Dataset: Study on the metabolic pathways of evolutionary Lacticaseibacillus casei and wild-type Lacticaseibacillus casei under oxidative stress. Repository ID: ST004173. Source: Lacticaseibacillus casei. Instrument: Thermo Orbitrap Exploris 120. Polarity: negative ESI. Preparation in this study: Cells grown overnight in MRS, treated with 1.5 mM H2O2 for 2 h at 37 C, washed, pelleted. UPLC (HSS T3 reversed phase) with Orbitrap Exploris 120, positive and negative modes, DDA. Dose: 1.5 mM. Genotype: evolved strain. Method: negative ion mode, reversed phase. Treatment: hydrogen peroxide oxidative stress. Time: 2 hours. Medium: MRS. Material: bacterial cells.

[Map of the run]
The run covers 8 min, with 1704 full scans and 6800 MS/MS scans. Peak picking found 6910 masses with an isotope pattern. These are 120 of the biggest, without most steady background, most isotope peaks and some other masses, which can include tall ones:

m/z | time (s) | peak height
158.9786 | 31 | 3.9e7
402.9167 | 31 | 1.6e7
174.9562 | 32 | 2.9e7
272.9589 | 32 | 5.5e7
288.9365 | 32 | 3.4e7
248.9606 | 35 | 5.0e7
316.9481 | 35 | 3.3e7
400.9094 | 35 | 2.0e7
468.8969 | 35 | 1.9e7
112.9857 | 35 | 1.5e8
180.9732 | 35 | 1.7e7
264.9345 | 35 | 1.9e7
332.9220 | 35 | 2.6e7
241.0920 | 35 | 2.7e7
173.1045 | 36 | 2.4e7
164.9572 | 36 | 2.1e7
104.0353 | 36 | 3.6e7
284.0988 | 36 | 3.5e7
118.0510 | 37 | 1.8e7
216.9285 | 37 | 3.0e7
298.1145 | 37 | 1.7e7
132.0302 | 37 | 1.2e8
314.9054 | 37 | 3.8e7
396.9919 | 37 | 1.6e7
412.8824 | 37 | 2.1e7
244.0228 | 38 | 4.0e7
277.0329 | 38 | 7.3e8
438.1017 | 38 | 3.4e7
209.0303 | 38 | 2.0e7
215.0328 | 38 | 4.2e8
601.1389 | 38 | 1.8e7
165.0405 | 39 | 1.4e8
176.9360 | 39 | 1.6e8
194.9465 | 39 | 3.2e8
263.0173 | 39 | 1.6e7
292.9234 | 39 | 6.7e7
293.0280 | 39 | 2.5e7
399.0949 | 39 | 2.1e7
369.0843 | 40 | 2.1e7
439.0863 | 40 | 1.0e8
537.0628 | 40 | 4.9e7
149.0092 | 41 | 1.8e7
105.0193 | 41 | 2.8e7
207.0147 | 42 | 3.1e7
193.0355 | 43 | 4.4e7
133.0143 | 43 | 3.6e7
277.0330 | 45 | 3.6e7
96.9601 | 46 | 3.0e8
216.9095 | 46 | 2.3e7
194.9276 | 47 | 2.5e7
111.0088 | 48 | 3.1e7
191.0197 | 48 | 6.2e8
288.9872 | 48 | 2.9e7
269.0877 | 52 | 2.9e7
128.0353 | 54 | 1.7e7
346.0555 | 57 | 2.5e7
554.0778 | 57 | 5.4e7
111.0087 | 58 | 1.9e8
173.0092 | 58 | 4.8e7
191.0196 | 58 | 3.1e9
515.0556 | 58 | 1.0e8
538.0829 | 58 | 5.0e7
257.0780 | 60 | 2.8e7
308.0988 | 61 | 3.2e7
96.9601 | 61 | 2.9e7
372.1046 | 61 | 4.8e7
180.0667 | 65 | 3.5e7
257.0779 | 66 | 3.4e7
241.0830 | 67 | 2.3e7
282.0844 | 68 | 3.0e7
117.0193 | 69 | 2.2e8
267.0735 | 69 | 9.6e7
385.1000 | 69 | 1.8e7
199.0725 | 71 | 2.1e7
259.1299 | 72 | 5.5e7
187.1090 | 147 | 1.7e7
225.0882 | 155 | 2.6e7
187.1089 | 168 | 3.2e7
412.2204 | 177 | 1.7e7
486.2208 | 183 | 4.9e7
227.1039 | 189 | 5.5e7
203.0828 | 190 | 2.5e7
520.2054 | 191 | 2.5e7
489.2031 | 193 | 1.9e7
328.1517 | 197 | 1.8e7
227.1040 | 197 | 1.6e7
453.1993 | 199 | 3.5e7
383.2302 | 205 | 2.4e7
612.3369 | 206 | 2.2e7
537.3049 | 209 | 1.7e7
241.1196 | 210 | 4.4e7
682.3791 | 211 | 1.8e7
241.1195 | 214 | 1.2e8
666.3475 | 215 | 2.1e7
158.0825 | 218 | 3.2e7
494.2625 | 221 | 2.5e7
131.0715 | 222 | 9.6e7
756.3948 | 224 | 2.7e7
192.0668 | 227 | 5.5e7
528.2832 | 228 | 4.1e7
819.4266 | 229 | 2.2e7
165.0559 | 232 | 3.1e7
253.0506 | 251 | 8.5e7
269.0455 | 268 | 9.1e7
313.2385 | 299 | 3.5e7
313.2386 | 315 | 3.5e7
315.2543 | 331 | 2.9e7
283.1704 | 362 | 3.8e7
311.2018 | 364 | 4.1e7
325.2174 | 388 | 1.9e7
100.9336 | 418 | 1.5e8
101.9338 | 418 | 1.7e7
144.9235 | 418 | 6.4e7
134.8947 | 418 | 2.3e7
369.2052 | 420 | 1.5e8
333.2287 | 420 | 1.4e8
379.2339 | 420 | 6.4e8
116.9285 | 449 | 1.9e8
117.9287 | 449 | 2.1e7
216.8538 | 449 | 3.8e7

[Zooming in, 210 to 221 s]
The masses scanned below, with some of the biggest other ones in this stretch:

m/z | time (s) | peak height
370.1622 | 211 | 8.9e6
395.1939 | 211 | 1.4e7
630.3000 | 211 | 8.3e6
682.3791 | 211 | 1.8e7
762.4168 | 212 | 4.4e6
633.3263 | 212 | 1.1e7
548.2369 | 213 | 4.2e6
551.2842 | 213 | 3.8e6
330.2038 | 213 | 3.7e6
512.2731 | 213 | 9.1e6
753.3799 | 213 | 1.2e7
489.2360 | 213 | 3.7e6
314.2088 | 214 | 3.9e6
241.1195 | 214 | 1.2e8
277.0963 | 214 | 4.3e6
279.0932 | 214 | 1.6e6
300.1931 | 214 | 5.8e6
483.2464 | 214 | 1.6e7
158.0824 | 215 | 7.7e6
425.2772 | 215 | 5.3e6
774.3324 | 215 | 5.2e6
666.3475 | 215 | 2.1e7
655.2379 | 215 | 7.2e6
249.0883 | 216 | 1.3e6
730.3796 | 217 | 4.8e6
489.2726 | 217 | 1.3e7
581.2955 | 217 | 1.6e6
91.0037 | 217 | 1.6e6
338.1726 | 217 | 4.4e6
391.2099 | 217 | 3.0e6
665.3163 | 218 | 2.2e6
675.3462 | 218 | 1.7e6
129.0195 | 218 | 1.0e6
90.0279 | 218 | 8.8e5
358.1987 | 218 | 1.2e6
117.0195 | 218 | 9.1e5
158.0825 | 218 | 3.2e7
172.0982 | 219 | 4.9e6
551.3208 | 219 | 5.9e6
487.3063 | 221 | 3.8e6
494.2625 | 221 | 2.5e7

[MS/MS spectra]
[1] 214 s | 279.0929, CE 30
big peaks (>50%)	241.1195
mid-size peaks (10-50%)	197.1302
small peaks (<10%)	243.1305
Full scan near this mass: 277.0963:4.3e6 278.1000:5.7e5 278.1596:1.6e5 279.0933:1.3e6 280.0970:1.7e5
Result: Ion C11H18ClN2O4-, likely [M+Cl]- of C11H18N2O4; structure open. The selected precursor is its M+2 isotope peak.

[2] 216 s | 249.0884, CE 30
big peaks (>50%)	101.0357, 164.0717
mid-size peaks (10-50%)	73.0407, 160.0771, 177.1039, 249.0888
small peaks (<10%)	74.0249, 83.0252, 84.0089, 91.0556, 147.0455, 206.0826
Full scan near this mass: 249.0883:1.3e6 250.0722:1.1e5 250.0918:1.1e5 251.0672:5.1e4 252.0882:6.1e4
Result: Ion C12H13N2O4-, likely [M-H]- of C12H14N2O4; structure open.
Peak assignments: m/z 249.0888 precursor; m/z 206.0826 C11H12NO3-; m/z 177.1039 C10H13N2O-; m/z 164.0717 C9H10NO2-; m/z 160.0771 C10H10NO-; m/z 147.0455 C9H7O2-; m/z 101.0357 C3H5N2O2-; m/z 91.0556 C7H7-; m/z 84.0089 C3H2NO2-; m/z 83.0252 C3H3N2O-; m/z 74.0249 C2H4NO2-; m/z 73.0407 C2H5N2O-
Candidates for C12H14N2O4 [M-H]-, with the chance of each: 2-[(2-formamidoacetyl)amino]-3-phenylpropanoic acid, O=CNCC(=O)NC(Cc1ccccc1)C(=O)O (in silico): 13%; not listed: 87%

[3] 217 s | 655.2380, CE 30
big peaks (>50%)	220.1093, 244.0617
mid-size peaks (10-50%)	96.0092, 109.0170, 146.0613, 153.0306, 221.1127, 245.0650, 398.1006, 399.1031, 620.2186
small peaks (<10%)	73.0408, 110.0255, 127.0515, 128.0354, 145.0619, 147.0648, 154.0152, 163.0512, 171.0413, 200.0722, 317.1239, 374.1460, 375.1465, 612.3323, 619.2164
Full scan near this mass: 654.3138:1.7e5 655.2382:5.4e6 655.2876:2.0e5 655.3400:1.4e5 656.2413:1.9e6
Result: Ion C30H35N6O11-, likely [M-H]- of C30H36N6O11; structure open. Likely class: Polypeptides.
Peak assignments: m/z 619.2164 C30H31N6O9-; m/z 375.1465 C21H19N4O3-; m/z 317.1239 C14H21O8-; m/z 244.0617 C13H10NO4-; m/z 220.1093 C11H14N3O2-; m/z 200.0722 C12H10NO2-; m/z 171.0413 C6H7N2O4-; m/z 163.0512 C8H7N2O2-; m/z 154.0152 C6H4NO4-; m/z 153.0306 C6H5N2O3-; m/z 146.0613 C9H8NO-; m/z 145.0619 C5H9N2O3-; m/z 128.0354 C5H6NO3-; m/z 127.0515 C5H7N2O2-; m/z 110.0255 C5H4NO2-; m/z 109.0170 C5H3NO2-•; m/z 96.0092 C4H2NO2-; m/z 73.0408 C2H5N2O-
Candidates for C30H36N6O11 [M-H]-, with the chance of each: NCC(=O)NC(Cc1ccccc1)C(=O)NC(CC(=O)O)C(=O)NCC(=O)NC(CC(=O)O)C(=O)NC(Cc1ccccc1)C(=O)O (in silico): 21%; not listed: 79%

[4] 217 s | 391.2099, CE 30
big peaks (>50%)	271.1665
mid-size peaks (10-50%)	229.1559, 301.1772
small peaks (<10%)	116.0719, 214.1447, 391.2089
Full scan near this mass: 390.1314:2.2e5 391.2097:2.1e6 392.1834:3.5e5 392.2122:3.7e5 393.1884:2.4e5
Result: Neutral losses: C6H10O5 to 229.1559. By mass alone: 116.0719 C5H10NO2-. Candidate ion formulas, none certain: C17H31N2O8- 0.18. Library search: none.

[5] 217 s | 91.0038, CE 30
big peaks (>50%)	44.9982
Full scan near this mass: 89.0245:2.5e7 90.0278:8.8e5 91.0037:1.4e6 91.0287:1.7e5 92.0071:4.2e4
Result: Composition C2H3O4-; not identified further. This scan alone may not settle the call.
Peak assignments: m/z 44.9982 CHO2-

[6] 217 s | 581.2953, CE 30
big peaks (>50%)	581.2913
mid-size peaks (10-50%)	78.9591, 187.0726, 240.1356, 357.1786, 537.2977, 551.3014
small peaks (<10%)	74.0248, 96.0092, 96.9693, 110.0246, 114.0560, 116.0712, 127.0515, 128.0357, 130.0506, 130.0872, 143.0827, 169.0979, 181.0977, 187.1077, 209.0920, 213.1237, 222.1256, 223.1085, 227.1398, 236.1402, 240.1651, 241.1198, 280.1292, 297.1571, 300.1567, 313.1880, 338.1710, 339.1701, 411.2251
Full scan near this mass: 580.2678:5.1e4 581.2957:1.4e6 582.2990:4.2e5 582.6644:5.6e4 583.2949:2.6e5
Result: By mass alone: 169.0979 C8H13N2O2-, 143.0827 C6H11N2O2-, 130.0872 C6H12NO2-, 130.0506 C5H8NO3-, 128.0357 C5H6NO3-, 127.0515 C5H7N2O2-, 114.0560 C5H8NO2-, 110.0246 C5H4NO2-, 96.0092 C4H2NO2-, 74.0248 C2H4NO2-. No formula scored well. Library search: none.

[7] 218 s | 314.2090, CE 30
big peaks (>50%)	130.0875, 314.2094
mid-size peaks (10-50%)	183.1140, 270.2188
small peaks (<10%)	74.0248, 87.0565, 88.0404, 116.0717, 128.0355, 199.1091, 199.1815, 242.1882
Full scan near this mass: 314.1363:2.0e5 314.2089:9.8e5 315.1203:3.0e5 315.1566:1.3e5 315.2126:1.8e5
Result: Composition C15H28N3O4-; not identified further.
Peak assignments: m/z 314.2094 precursor; m/z 270.2188 C14H28N3O2-; m/z 242.1882 C12H24N3O2-; m/z 199.1815 C11H23N2O-; m/z 199.1091 C9H15N2O3-; m/z 183.1140 C9H15N2O2-; m/z 130.0875 C6H12NO2-; m/z 128.0355 C5H6NO3-; m/z 116.0717 C5H10NO2-; m/z 88.0404 C3H6NO2-; m/z 87.0565 C3H7N2O-; m/z 74.0248 C2H4NO2-

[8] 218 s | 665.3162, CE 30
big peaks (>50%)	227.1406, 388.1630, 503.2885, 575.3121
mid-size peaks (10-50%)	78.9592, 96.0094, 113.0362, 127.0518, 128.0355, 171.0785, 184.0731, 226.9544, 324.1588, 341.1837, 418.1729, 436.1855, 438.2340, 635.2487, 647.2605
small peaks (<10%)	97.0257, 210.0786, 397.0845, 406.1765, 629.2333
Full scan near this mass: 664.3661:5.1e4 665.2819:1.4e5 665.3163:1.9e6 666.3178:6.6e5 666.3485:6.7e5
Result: By mass alone: 128.0355 C5H6NO3-, 127.0518 C5H7N2O2-, 113.0362 C4H5N2O2-, 96.0094 C4H2NO2-. No formula scored well. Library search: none.

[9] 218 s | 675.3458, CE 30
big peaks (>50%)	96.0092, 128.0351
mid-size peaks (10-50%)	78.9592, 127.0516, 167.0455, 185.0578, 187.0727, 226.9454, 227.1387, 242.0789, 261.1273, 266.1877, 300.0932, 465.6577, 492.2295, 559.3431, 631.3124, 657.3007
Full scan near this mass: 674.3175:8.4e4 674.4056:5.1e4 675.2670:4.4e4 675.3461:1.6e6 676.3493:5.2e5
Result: By mass alone: 128.0351 C5H6NO3-, 127.0516 C5H7N2O2-, 96.0092 C4H2NO2-. No formula scored well. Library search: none.

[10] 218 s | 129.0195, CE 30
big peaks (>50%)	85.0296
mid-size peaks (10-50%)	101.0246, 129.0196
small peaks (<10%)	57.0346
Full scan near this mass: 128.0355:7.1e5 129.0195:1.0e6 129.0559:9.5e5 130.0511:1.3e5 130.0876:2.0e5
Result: Ion C5H5O4-, likely [M-H]- of C5H6O4; structure open.
Peak assignments: m/z 129.0196 precursor; m/z 101.0246 C4H5O3-; m/z 85.0296 C4H5O2-; m/z 57.0346 C3H5O-
Candidates for C5H6O4 [M-H]-, with the chance of each: Citraconic acid, CC(=CC(=O)O)C(=O)O: 21%; 2-methyl-3,4-dioxobutanoic acid, CC(C(=O)O)C(=O)C=O: 7%; O=C1CCC(C(=O)O)O1: 4%; 2,5-dioxopentanoic acid, O=CCCC(=O)C(=O)O: 4%; not listed: 64%

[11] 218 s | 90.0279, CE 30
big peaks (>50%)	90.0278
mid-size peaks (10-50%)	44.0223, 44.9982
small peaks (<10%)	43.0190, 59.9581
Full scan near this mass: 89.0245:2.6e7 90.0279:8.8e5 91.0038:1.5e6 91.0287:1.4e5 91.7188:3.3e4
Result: Composition C3H5O3-; not identified further. The selected precursor is its M+1 isotope peak.

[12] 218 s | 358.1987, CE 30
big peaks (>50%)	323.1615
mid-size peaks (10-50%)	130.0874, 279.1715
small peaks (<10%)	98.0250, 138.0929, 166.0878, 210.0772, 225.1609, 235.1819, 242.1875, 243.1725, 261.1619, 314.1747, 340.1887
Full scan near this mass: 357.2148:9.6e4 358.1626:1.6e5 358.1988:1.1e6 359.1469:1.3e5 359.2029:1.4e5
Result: Ion C16H28N3O6-, likely [M-H]- of C16H29N3O6; structure open.
Peak assignments: m/z 340.1887 C16H26N3O5-; m/z 323.1615 C16H23N2O5-; m/z 279.1715 C15H23N2O3-; m/z 261.1619 C15H21N2O2-; m/z 243.1725 C12H23N2O3-; m/z 242.1875 C12H24N3O2-; m/z 235.1819 C14H23N2O-; m/z 225.1609 C12H21N2O2-; m/z 210.0772 C10H12NO4-; m/z 166.0878 C9H12NO2-; m/z 138.0929 C8H12NO-; m/z 130.0874 C6H12NO2-; m/z 98.0250 C4H4NO2-
Candidates for C16H29N3O6 [M-H]-, with the chance of each: Asp-Ile-Leu, CCC(C)C(NC(=O)C(N)CC(=O)O)C(=O)NC(CC(C)C)C(=O)O: 8%; Asp-Ile-Ile, CCC(C)C(NC(=O)C(NC(=O)C(N)CC(=O)O)C(C)CC)C(=O)O: 6%; Asp-Leu-Ile, CCC(C)C(NC(=O)C(CC(C)C)NC(=O)C(N)CC(=O)O)C(=O)O: 6%; not listed: 80%

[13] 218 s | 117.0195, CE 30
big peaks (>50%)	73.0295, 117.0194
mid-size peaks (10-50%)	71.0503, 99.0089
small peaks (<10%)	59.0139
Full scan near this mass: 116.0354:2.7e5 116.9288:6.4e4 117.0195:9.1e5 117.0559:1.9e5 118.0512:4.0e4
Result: Composition C4H5O4-; not identified further.
Peak assignments: m/z 117.0194 precursor; m/z 99.0089 C4H3O3-; m/z 73.0295 C3H5O2-; m/z 59.0139 C2H3O2-

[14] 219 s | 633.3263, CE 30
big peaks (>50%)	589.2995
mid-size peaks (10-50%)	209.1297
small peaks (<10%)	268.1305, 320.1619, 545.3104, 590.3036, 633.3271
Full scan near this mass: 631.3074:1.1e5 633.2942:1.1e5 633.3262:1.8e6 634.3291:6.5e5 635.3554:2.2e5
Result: Ion C30H45N6O9-, likely [M-H]- of C30H46N6O9; structure open.
Peak assignments: m/z 633.3271 precursor; m/z 589.2995 C28H41N6O8-; m/z 545.3104 C27H41N6O6-; m/z 320.1619 C16H22N3O4-; m/z 268.1305 C12H18N3O4-; m/z 209.1297 C11H17N2O2-
Candidates for C30H46N6O9 [M-H]-, with the chance of each: CC(C)CC(NC(=O)C1CCCN1C(=O)C1CCC(=O)N1)C(=O)N1CCCC1C(=O)N1CCCC1C(=O)NC(C(=O)O)C(C)O (in silico): 15%; CCC(C)C(NC(=O)C1CCCN1C(=O)C1CCC(=O)N1)C(=O)N1CCCC1C(=O)N1CCCC1C(=O)NC(C(=O)O)C(C)O (in silico): 7%; not listed: 78%

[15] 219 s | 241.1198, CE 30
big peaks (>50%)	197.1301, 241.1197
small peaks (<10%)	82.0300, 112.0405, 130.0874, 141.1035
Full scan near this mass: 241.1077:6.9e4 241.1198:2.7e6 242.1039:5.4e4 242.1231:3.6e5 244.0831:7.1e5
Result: Composition C11H17N2O4-; not identified further. Likely class: Carboxylic acids and derivatives. May be an in-source fragment.
Peak assignments: m/z 241.1197 precursor; m/z 197.1301 C10H17N2O2-; m/z 141.1035 C7H13N2O-; m/z 130.0874 C6H12NO2-; m/z 112.0405 C5H6NO2-; m/z 82.0300 C4H4NO-

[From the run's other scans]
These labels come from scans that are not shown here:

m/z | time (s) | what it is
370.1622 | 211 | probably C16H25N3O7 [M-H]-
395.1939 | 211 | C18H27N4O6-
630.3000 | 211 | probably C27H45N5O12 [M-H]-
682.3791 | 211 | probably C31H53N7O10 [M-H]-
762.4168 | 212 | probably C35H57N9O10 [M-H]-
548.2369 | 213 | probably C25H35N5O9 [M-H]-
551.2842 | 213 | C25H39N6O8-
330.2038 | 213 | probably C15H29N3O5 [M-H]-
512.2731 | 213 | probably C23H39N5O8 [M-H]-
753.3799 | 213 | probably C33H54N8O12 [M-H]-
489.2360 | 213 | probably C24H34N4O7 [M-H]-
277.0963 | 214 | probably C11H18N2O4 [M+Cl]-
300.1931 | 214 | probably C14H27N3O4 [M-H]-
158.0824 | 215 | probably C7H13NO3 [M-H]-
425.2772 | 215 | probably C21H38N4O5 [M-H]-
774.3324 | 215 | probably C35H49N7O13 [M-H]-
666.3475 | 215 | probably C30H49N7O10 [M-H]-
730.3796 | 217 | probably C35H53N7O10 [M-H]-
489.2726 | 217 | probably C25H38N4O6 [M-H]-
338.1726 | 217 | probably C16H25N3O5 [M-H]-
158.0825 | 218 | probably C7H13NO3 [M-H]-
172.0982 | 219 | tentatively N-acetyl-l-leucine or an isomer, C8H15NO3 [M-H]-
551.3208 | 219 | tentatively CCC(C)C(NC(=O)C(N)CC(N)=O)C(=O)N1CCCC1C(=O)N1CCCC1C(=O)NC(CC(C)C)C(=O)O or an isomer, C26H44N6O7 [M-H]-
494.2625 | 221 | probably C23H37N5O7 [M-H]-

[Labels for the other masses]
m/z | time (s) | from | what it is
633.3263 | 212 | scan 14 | probably C30H46N6O9 [M-H]-
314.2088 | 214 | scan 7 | C15H28N3O4-
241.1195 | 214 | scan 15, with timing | probably [M-H]- of the molecule that gives 277.0963 (C11H18N2O4)
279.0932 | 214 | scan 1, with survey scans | probably an isotope peak of 277.0963
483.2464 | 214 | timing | probably [2M-H]- of the molecule that gives 277.0963 (C11H18N2O4)
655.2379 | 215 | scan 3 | probably C30H36N6O11 [M-H]-
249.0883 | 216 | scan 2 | probably C12H14N2O4 [M-H]-
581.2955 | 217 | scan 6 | unknown
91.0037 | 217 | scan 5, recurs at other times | probably C2H3O4- (perhaps background, or a peak's tail)
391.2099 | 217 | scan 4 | unknown
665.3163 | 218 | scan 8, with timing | probably [M+CF3COO]- of the molecule that gives 551.3208 (C26H44N6O7)
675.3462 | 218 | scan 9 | unknown
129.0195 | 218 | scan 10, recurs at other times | probably C5H6O4 [M-H]- (perhaps background, or a peak's tail)
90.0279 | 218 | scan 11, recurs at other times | perhaps an isotope peak of C3H5O3- (perhaps background, or a peak's tail)
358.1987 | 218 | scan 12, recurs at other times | probably C16H29N3O6 [M-H]- (perhaps background, or a peak's tail)
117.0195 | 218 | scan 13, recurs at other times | C4H5O4- (perhaps background, or a peak's tail)
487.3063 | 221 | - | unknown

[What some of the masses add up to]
- At 214 s, 3 masses probably come from one molecule, C11H18N2O4: 277.0963 [M+Cl]-, 241.1195 [M-H]- and 483.2464 [2M-H]-.
- At 219 s, 2 masses probably come from one molecule, tentatively CCC(C)C(NC(=O)C(N)CC(N)=O)C(=O)N1CCCC1C(=O)N1CCCC1C(=O)NC(CC(C)C)C(=O)O or an isomer (C26H44N6O7): 551.3208 [M-H]- and 665.3163 [M+CF3COO]-.